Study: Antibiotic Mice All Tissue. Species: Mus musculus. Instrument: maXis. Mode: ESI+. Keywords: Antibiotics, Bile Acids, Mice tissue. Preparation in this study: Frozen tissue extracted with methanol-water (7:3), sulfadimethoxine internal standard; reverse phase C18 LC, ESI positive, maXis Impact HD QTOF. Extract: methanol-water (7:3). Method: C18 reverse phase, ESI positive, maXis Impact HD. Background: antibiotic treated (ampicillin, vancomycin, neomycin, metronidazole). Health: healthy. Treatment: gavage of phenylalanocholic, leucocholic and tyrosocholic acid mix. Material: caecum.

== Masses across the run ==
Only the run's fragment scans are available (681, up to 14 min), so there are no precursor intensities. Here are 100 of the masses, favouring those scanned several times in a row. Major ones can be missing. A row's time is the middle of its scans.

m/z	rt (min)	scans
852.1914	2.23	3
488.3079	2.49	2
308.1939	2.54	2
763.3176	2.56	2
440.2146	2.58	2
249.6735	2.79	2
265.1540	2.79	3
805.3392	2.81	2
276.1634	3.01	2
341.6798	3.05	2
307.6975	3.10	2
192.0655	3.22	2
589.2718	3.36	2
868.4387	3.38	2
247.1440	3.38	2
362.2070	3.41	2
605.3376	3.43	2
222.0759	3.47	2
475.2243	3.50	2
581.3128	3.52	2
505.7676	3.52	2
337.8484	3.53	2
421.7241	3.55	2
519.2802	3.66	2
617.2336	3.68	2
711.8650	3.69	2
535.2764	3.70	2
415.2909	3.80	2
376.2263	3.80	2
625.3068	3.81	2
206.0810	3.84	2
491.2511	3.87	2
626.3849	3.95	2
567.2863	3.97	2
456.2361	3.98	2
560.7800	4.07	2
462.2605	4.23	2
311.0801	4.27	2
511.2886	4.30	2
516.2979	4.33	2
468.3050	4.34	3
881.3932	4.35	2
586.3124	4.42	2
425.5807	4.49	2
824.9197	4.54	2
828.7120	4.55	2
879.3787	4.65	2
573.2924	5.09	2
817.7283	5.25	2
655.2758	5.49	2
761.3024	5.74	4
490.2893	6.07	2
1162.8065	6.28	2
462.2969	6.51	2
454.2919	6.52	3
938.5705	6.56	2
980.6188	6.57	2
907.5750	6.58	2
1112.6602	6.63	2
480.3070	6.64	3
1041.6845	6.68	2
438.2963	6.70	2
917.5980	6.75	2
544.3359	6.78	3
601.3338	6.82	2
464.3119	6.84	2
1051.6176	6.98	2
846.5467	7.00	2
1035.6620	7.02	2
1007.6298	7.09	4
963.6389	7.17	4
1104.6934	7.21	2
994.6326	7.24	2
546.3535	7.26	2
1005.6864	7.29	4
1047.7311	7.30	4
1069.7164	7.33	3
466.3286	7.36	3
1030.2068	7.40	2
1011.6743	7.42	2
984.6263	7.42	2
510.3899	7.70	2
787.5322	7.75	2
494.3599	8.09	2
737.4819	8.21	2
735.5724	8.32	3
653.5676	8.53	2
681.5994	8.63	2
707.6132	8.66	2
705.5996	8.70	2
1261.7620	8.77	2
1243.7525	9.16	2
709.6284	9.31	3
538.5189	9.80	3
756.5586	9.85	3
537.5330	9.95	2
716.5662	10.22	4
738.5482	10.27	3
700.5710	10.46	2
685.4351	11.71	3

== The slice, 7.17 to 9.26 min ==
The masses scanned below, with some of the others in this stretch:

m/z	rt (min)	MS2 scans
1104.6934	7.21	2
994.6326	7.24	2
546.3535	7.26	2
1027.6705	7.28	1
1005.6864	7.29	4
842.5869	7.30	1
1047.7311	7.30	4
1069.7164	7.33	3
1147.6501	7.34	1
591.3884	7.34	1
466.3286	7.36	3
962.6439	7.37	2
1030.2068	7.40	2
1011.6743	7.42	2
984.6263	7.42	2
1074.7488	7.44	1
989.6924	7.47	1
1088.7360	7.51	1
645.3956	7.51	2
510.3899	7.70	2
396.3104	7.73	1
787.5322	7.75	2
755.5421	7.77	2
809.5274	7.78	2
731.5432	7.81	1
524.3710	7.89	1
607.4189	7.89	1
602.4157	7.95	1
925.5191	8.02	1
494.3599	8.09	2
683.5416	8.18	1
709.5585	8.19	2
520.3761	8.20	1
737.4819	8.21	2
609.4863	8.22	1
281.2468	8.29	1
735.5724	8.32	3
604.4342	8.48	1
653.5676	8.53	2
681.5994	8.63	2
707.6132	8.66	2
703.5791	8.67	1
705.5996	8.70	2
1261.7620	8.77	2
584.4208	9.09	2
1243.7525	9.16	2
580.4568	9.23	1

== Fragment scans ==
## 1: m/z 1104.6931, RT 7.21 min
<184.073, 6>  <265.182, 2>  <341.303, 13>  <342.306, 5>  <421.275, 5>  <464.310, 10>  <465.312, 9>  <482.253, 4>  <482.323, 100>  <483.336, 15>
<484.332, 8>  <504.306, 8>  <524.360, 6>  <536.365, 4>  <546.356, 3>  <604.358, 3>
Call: Tentatively the lipid LPC 20:4 (C28H50NO7P, [2M+NH4]+). Another ion of the same compound would help confirm this.
Assigned peaks: 341.303 C21H41O3+; 184.073 C5H15NO4P+

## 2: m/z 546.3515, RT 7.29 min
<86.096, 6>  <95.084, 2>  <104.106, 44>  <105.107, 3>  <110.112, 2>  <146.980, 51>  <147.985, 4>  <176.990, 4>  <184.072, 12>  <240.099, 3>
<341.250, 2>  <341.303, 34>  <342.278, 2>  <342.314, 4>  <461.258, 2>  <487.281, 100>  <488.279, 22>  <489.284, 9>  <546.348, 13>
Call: C26H54NO7P, [M+Na]+: LPC 18:0 or an isomer (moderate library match).
Assigned peaks: 546.348 C26H54NNaO7P+ (precursor); 487.281 C23H45NaO7P+ loss of C3H9N; 341.303 C21H41O3+; 104.106 C5H14NO+

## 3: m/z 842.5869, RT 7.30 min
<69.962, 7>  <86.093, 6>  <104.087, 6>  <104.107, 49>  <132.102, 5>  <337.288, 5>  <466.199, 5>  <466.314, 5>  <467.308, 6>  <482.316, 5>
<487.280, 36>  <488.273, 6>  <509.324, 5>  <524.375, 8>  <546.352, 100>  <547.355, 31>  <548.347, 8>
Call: Best ion formula, uncertain: C46H85NO10P+. This scan alone may not settle the call.
Assigned peaks: 509.324 C25H50O8P+; 487.280 C25H44O7P+; 466.314 C26H44NO6+; 132.102 C6H14NO2+; 104.107 C5H14NO+

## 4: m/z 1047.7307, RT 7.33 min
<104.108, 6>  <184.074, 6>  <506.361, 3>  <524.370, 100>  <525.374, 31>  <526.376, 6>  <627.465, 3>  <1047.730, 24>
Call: Ion formula C52H109N2O14P2+; adduct and structure open. Much of the strong signal is not assigned to this ion.

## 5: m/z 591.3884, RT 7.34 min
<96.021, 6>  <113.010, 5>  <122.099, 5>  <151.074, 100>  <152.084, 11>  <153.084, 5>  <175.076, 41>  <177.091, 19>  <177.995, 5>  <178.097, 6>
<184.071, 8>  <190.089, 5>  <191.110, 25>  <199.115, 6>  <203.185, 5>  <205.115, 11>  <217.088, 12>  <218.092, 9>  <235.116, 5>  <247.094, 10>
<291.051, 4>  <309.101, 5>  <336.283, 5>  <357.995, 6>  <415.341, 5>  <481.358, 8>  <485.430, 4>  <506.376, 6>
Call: Best ion formula, uncertain: C34H55O8+. This scan alone may not settle the call.
Assigned peaks: 415.341 C24H47O5+; 291.051 C14H11O7+; 177.091 C11H13O2+; 175.076 C11H11O2+; 151.074 C9H11O2+

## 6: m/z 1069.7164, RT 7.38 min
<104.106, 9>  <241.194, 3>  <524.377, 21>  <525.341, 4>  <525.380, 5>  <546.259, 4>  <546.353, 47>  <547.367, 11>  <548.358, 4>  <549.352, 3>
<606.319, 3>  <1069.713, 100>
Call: Comes out with scan 2, and the two masses fit one molecule, C26H54NO7P, as [M+Na]+ there and [2M+Na]+ here. That would make the ion C52H108N2NaO14P2+.

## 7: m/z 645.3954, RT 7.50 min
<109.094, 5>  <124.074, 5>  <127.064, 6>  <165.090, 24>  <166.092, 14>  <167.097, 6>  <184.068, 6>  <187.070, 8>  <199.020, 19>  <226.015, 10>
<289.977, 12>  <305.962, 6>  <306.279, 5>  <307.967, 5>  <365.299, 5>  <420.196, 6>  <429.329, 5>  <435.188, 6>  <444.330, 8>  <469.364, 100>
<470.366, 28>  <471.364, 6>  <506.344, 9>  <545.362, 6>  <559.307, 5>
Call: Best ion formula, uncertain: C35H58NaO9+. This scan alone may not settle the call.
Assigned peaks: 469.364 C29H50NaO3+; 199.020 C6H8NaO6+

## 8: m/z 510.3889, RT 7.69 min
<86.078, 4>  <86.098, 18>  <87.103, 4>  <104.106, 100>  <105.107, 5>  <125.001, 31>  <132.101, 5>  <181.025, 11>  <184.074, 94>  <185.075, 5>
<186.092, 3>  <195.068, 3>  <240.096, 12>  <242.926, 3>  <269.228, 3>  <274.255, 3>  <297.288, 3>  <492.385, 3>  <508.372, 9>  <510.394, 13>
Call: C26H57NO6P+; most likely C26H56NO6P as [M+H]+. No structure assigned. This scan alone may not settle the call.
Assigned peaks: 510.394 C26H57NO6P+ (precursor); 184.074 C5H15NO4P+; 181.025 C5H10O5P+; 125.001 C2H6O4P+

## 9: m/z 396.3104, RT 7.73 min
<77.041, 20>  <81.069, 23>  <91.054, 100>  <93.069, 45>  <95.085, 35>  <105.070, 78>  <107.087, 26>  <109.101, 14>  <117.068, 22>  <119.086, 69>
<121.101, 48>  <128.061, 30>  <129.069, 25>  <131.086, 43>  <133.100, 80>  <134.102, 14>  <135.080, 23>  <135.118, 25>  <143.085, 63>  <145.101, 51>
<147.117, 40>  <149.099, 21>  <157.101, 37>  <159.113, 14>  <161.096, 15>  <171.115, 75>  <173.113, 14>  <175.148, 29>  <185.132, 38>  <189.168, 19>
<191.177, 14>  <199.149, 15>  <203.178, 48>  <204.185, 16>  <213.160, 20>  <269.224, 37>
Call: Tentatively the lipid MG 20:4 (C23H38O4, [M+NH4]+).
Assigned peaks: 203.178 C15H23+; 199.149 C15H19+; 185.132 C14H17+; 175.148 C13H19+; 161.096 C11H13O+; 157.101 C12H13+; 147.117 C11H15+; 145.101 C11H13+; 143.085 C11H11+; 135.080 C9H11O+; 133.100 C10H13+; 131.086 C10H11+; 129.069 C10H9+; 121.101 C9H13+; 109.101 C8H13+; 105.070 C8H9+; 95.085 C7H11+; 91.054 C7H7+; 81.069 C6H9+

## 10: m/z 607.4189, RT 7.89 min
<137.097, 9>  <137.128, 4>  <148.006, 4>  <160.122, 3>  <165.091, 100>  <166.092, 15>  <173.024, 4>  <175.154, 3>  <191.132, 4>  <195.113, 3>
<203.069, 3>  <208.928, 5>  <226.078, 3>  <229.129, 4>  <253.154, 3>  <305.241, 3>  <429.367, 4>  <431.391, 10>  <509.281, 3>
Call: Ion formula C35H59O8+; adduct and structure open. This scan alone may not settle the call.
Assigned peaks: 165.091 C10H13O2+

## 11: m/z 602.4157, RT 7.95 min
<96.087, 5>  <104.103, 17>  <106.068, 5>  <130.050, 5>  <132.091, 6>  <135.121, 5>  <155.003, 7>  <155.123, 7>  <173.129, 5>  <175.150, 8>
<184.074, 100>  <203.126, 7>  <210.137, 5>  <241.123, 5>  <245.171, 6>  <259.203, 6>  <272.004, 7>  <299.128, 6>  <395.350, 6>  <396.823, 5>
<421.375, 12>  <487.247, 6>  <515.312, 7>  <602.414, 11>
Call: Best ion formula, uncertain: C32H61NO7P+. Likely class: Glycerophospholipids.
Assigned peaks: 602.414 C32H61NO7P+ (precursor); 515.312 C27H48O7P+ loss of C5H13N; 395.350 C25H47O3+; 299.128 C18H19O4+; 241.123 C16H17O2+; 184.074 C5H15NO4P+; 130.050 C5H8NO3+

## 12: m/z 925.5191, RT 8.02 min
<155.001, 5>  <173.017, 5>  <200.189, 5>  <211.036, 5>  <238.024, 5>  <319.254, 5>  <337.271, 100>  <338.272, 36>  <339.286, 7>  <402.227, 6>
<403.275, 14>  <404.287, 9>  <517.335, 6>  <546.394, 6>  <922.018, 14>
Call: [M+H]+ of C45H82O15P2; a weak lead is CCCCCC=CCC=CCCCCCCCC(=O)OCC(O)COP(=O)(O)OCC(O)COP(=O)(O)OCC(O)COC(=O)CCCCCCCC=CCC=CCCCCC or something close to it. This scan alone may not settle the call.
Possible structures for C45H82O15P2 [M+H]+ (probability): CCCCCC=CCC=CCCCCCCCC(=O)OCC(O)COP(=O)(O)OCC(O)COP(=O)(O)OCC(O)COC(=O)CCCCCCCC=CCC=CCCCCC 0.19; DLCL 36:4, CCCCCC=CC=CCCCCCCCCC(=O)OCC(O)COP(=O)(O)OCC(O)COP(=O)(O)OCC(O)COC(=O)CCCCCCCCC=CC=CCCCCC 0.05; CCC=CC=CC=CCCCCCCCCCC(=O)OCC(O)COP(=O)(O)OCC(O)COP(=O)(O)OCC(O)COC(=O)CCCCCCCCCC=CCCCCCC 0.04; CCC=CCC=CCC=CCCCCCCCC(=O)OCC(O)COP(=O)(O)OCC(O)COP(=O)(O)OCC(O)COC(=O)CCCCCCCCCC=CCCCCCC 0.03; CCC=CCC=CCC=CCCCCCCCC(=O)OCC(O)COP(=O)(O)OCC(O)COP(=O)(O)OCC(O)COC(=O)CCCCCCCC=CCCCCCCCC 0.03; something else 0.66
Assigned peaks: 517.335 C27H49O9+; 337.271 C21H37O3+; 211.036 C6H12O6P+; 155.001 C3H9O3P2+

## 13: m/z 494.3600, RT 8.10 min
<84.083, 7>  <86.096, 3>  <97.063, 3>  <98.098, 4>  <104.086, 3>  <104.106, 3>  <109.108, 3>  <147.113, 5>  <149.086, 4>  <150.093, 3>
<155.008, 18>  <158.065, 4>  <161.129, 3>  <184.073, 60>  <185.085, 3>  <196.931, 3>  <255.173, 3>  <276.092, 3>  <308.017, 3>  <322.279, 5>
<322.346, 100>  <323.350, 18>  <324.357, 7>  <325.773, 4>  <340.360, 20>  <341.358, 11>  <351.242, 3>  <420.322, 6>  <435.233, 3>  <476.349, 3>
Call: Probably LPE O-20:1, C25H52NO6P, as [M+H]+. This scan alone may not settle the call.
Assigned peaks: 420.322 C22H47NO4P+ loss of C3H6O2; 322.346 C22H44N+; 184.073 C5H15NO4P+

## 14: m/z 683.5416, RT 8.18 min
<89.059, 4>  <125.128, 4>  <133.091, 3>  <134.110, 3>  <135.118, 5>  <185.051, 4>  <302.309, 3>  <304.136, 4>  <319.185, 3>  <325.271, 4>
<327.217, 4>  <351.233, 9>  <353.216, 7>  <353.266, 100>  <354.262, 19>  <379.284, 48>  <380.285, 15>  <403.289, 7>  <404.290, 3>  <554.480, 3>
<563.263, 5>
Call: Ion formula C38H76NaO8+; adduct and structure open. This scan alone may not settle the call.
Assigned peaks: 353.266 C19H38NaO4+; 353.216 C16H33O8+

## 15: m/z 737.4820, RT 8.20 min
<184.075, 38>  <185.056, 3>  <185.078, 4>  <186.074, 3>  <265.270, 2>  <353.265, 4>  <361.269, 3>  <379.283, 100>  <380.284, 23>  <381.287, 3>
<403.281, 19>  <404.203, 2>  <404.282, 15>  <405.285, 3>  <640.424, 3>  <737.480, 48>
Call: Best ion formula, uncertain: C38H71N2NaO8P+. Another ion of the same compound would help confirm this.
Assigned peaks: 737.480 C38H71N2NaO8P+ (precursor); 184.075 C12H10NO+

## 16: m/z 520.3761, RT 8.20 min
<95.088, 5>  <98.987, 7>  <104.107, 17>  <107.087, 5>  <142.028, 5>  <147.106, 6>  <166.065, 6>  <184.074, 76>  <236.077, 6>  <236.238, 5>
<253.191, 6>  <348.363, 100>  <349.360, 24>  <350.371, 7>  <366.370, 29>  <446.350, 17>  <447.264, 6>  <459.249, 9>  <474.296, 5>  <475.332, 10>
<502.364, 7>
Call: Ion formula C27H55NO6P+; adduct and structure open. Likely class: Glycerophospholipids.
Assigned peaks: 502.364 C27H53NO5P+ loss of H2O; 348.363 C24H46N+; 236.238 C16H30N+; 184.074 C5H15NO4P+; 166.065 C12H8N+; 104.107 C5H14NO+

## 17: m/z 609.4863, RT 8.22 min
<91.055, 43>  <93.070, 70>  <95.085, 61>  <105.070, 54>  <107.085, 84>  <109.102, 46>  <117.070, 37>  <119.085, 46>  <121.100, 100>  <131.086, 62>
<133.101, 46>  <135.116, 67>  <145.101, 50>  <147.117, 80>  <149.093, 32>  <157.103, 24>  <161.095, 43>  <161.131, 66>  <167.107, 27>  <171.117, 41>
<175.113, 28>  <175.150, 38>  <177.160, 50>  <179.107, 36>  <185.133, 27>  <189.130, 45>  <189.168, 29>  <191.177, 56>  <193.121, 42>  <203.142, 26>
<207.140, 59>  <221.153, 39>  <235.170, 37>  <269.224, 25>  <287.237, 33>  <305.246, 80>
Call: Best ion formula, uncertain: C40H65O4+.
Assigned peaks: 305.246 C20H33O2+; 287.237 C20H31O+; 235.170 C15H23O2+; 221.153 C14H21O2+; 203.142 C14H19O+; 193.121 C12H17O2+; 185.133 C14H17+; 179.107 C11H15O2+; 171.117 C13H15+; 167.107 C10H15O2+; 161.131 C12H17+; 161.095 C11H13O+; 147.117 C11H15+; 145.101 C11H13+; 135.116 C10H15+; 133.101 C10H13+; 131.086 C10H11+; 121.100 C9H13+; 119.085 C9H11+; 117.070 C9H9+; 109.102 C8H13+; 107.085 C8H11+; 105.070 C8H9+; 95.085 C7H11+; 93.070 C7H9+; 91.055 C7H7+

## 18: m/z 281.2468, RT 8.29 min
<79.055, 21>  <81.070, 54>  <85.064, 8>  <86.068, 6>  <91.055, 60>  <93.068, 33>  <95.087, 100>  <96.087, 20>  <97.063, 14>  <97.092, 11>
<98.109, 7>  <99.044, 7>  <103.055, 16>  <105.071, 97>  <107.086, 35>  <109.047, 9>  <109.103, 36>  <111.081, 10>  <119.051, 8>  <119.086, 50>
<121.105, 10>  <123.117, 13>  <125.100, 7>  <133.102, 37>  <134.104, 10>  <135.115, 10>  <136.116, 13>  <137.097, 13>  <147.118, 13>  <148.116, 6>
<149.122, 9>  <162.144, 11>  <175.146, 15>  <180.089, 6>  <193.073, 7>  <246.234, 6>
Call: Ion formula C18H33O2+; adduct and structure open.

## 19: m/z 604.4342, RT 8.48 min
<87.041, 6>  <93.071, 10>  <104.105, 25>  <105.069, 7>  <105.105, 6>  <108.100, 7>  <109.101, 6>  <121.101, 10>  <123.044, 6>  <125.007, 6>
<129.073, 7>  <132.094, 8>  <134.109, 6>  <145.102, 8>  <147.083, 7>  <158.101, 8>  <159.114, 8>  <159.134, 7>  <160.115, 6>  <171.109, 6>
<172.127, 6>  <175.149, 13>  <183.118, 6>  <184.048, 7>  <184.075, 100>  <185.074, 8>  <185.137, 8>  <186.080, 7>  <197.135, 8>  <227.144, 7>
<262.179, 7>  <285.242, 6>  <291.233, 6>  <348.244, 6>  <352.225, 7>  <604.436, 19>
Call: Best ion formula, uncertain: C32H63NO7P+.
Assigned peaks: 604.436 C32H63NO7P+ (precursor); 352.225 C16H35NO5P+; 285.242 C17H33O3+; 262.179 C16H24NO2+; 227.144 C16H19O+; 184.075 C12H10NO+; 145.102 C11H13+; 123.044 C7H7O2+; 121.101 C9H13+; 109.101 C8H13+; 105.069 C8H9+

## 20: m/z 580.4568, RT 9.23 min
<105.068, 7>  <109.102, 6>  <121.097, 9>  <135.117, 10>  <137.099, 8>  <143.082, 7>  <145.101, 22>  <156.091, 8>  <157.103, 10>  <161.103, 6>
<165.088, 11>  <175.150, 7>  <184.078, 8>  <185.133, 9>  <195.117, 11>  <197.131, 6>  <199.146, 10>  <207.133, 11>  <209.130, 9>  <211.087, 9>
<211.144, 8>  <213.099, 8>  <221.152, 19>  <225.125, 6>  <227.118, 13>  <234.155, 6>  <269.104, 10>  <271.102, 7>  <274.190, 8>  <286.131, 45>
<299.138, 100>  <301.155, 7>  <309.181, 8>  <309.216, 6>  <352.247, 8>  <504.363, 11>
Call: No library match. No formula scored well. By mass alone: 145.101 C11H13+, 135.117 C10H15+, 121.097 C4H13N2O2+.

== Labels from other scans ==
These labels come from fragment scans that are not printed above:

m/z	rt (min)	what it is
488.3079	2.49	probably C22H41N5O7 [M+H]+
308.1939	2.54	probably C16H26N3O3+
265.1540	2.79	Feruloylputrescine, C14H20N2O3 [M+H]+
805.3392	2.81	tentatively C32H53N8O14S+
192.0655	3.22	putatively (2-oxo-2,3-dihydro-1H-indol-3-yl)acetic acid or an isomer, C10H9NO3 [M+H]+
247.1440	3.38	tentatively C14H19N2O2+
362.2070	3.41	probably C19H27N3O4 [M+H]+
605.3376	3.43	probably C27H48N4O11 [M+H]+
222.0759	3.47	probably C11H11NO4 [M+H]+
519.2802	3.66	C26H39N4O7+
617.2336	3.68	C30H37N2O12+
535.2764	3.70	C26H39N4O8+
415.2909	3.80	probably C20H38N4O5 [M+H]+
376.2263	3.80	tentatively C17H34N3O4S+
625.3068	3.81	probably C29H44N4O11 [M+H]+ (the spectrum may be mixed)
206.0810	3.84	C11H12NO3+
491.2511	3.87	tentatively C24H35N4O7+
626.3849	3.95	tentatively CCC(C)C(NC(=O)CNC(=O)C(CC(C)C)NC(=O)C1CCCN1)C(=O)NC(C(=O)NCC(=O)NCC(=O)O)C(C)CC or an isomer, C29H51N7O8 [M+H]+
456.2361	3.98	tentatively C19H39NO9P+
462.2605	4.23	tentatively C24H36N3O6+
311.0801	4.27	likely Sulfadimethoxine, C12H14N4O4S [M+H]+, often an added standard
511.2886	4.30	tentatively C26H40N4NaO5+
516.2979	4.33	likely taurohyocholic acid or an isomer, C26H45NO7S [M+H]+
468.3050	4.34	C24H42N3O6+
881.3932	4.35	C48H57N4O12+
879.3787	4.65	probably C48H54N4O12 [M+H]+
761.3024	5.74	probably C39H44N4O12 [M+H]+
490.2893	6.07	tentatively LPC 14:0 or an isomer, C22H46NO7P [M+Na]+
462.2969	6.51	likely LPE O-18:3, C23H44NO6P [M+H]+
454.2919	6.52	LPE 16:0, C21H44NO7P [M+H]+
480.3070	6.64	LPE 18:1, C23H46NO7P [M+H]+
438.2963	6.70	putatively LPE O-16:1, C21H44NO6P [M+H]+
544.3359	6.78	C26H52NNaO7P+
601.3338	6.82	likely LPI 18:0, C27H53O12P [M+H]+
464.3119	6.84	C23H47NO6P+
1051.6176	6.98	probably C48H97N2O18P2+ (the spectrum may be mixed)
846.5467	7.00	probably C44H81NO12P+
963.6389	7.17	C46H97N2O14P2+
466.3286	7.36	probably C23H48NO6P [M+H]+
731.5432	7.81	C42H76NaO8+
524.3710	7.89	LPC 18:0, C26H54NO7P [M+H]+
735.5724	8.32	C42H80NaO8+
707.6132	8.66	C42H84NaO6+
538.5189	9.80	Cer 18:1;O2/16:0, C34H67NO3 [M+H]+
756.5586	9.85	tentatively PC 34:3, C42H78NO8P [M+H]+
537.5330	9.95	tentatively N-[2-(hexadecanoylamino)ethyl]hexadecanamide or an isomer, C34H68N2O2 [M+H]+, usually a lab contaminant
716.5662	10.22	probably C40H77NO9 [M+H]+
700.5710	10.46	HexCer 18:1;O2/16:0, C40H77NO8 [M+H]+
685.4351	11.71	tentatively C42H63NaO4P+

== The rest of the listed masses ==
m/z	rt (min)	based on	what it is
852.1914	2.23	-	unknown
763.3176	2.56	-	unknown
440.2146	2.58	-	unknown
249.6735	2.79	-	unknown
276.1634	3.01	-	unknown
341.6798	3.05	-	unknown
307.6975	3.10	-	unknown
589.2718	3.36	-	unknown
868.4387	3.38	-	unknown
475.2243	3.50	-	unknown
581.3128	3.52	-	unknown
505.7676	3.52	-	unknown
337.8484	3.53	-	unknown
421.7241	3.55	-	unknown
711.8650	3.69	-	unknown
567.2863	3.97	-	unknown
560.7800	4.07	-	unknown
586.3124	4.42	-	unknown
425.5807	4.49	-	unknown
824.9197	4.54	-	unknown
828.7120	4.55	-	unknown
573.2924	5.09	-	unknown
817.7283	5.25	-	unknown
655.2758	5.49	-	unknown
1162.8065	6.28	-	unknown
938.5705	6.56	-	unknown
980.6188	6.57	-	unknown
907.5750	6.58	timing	probably [2M+H]+ of the molecule that gives 454.2919 (LPE 16:0)
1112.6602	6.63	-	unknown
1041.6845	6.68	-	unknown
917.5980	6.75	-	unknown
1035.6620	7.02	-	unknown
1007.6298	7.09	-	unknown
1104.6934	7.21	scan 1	tentatively LPC 20:4, C28H50NO7P [2M+NH4]+
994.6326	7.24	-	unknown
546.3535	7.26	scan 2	tentatively LPC 18:0 or an isomer, C26H54NO7P [M+Na]+
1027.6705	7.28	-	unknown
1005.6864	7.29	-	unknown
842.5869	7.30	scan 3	tentatively C46H85NO10P+
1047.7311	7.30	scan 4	probably C52H109N2O14P2+ (the spectrum may be mixed)
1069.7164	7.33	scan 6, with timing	probably [2M+Na]+ of the molecule that gives 546.3535 (tentatively LPC 18:0 or an isomer)
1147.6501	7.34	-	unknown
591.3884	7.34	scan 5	tentatively C34H55O8+
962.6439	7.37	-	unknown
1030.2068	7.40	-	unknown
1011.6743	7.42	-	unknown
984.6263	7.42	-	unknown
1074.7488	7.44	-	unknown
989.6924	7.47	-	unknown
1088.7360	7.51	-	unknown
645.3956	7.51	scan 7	tentatively C35H58NaO9+
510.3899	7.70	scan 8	probably C26H56NO6P [M+H]+
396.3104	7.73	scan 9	tentatively MG 20:4, C23H38O4 [M+NH4]+
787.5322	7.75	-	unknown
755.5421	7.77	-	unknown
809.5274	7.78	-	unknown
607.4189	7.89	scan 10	probably C35H59O8+
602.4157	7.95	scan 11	tentatively C32H61NO7P+
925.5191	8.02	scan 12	tentatively CCCCCC=CCC=CCCCCCCCC(=O)OCC(O)COP(=O)(O)OCC(O)COP(=O)(O)OCC(O)COC(=O)CCCCCCCC=CCC=CCCCCC or an isomer, C45H82O15P2 [M+H]+
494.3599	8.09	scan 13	likely LPE O-20:1, C25H52NO6P [M+H]+
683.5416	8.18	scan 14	probably C38H76NaO8+
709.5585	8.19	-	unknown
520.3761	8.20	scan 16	C27H55NO6P+
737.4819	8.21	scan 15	tentatively C38H71N2NaO8P+
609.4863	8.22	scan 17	tentatively C40H65O4+
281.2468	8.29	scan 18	probably C18H33O2+
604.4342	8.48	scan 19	tentatively C32H63NO7P+
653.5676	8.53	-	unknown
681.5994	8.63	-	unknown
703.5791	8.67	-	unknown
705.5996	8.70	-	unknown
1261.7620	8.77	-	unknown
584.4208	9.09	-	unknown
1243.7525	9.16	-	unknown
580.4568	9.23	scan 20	unknown
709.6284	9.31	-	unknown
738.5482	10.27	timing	probably [M+Na]+ of the molecule that gives 716.5662 (C40H77NO9)

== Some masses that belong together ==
- At 6.52 min, 2 masses probably come from one molecule, LPE 16:0 (C21H44NO7P): 454.2919 [M+H]+ and 907.5750 [2M+H]+.
- At 7.26 min, 2 masses probably come from one molecule, tentatively LPC 18:0 or an isomer (C26H54NO7P): 546.3535 [M+Na]+ and 1069.7164 [2M+Na]+.
- At 10.22 min, 2 masses probably come from one molecule, C40H77NO9: 716.5662 [M+H]+ and 738.5482 [M+Na]+.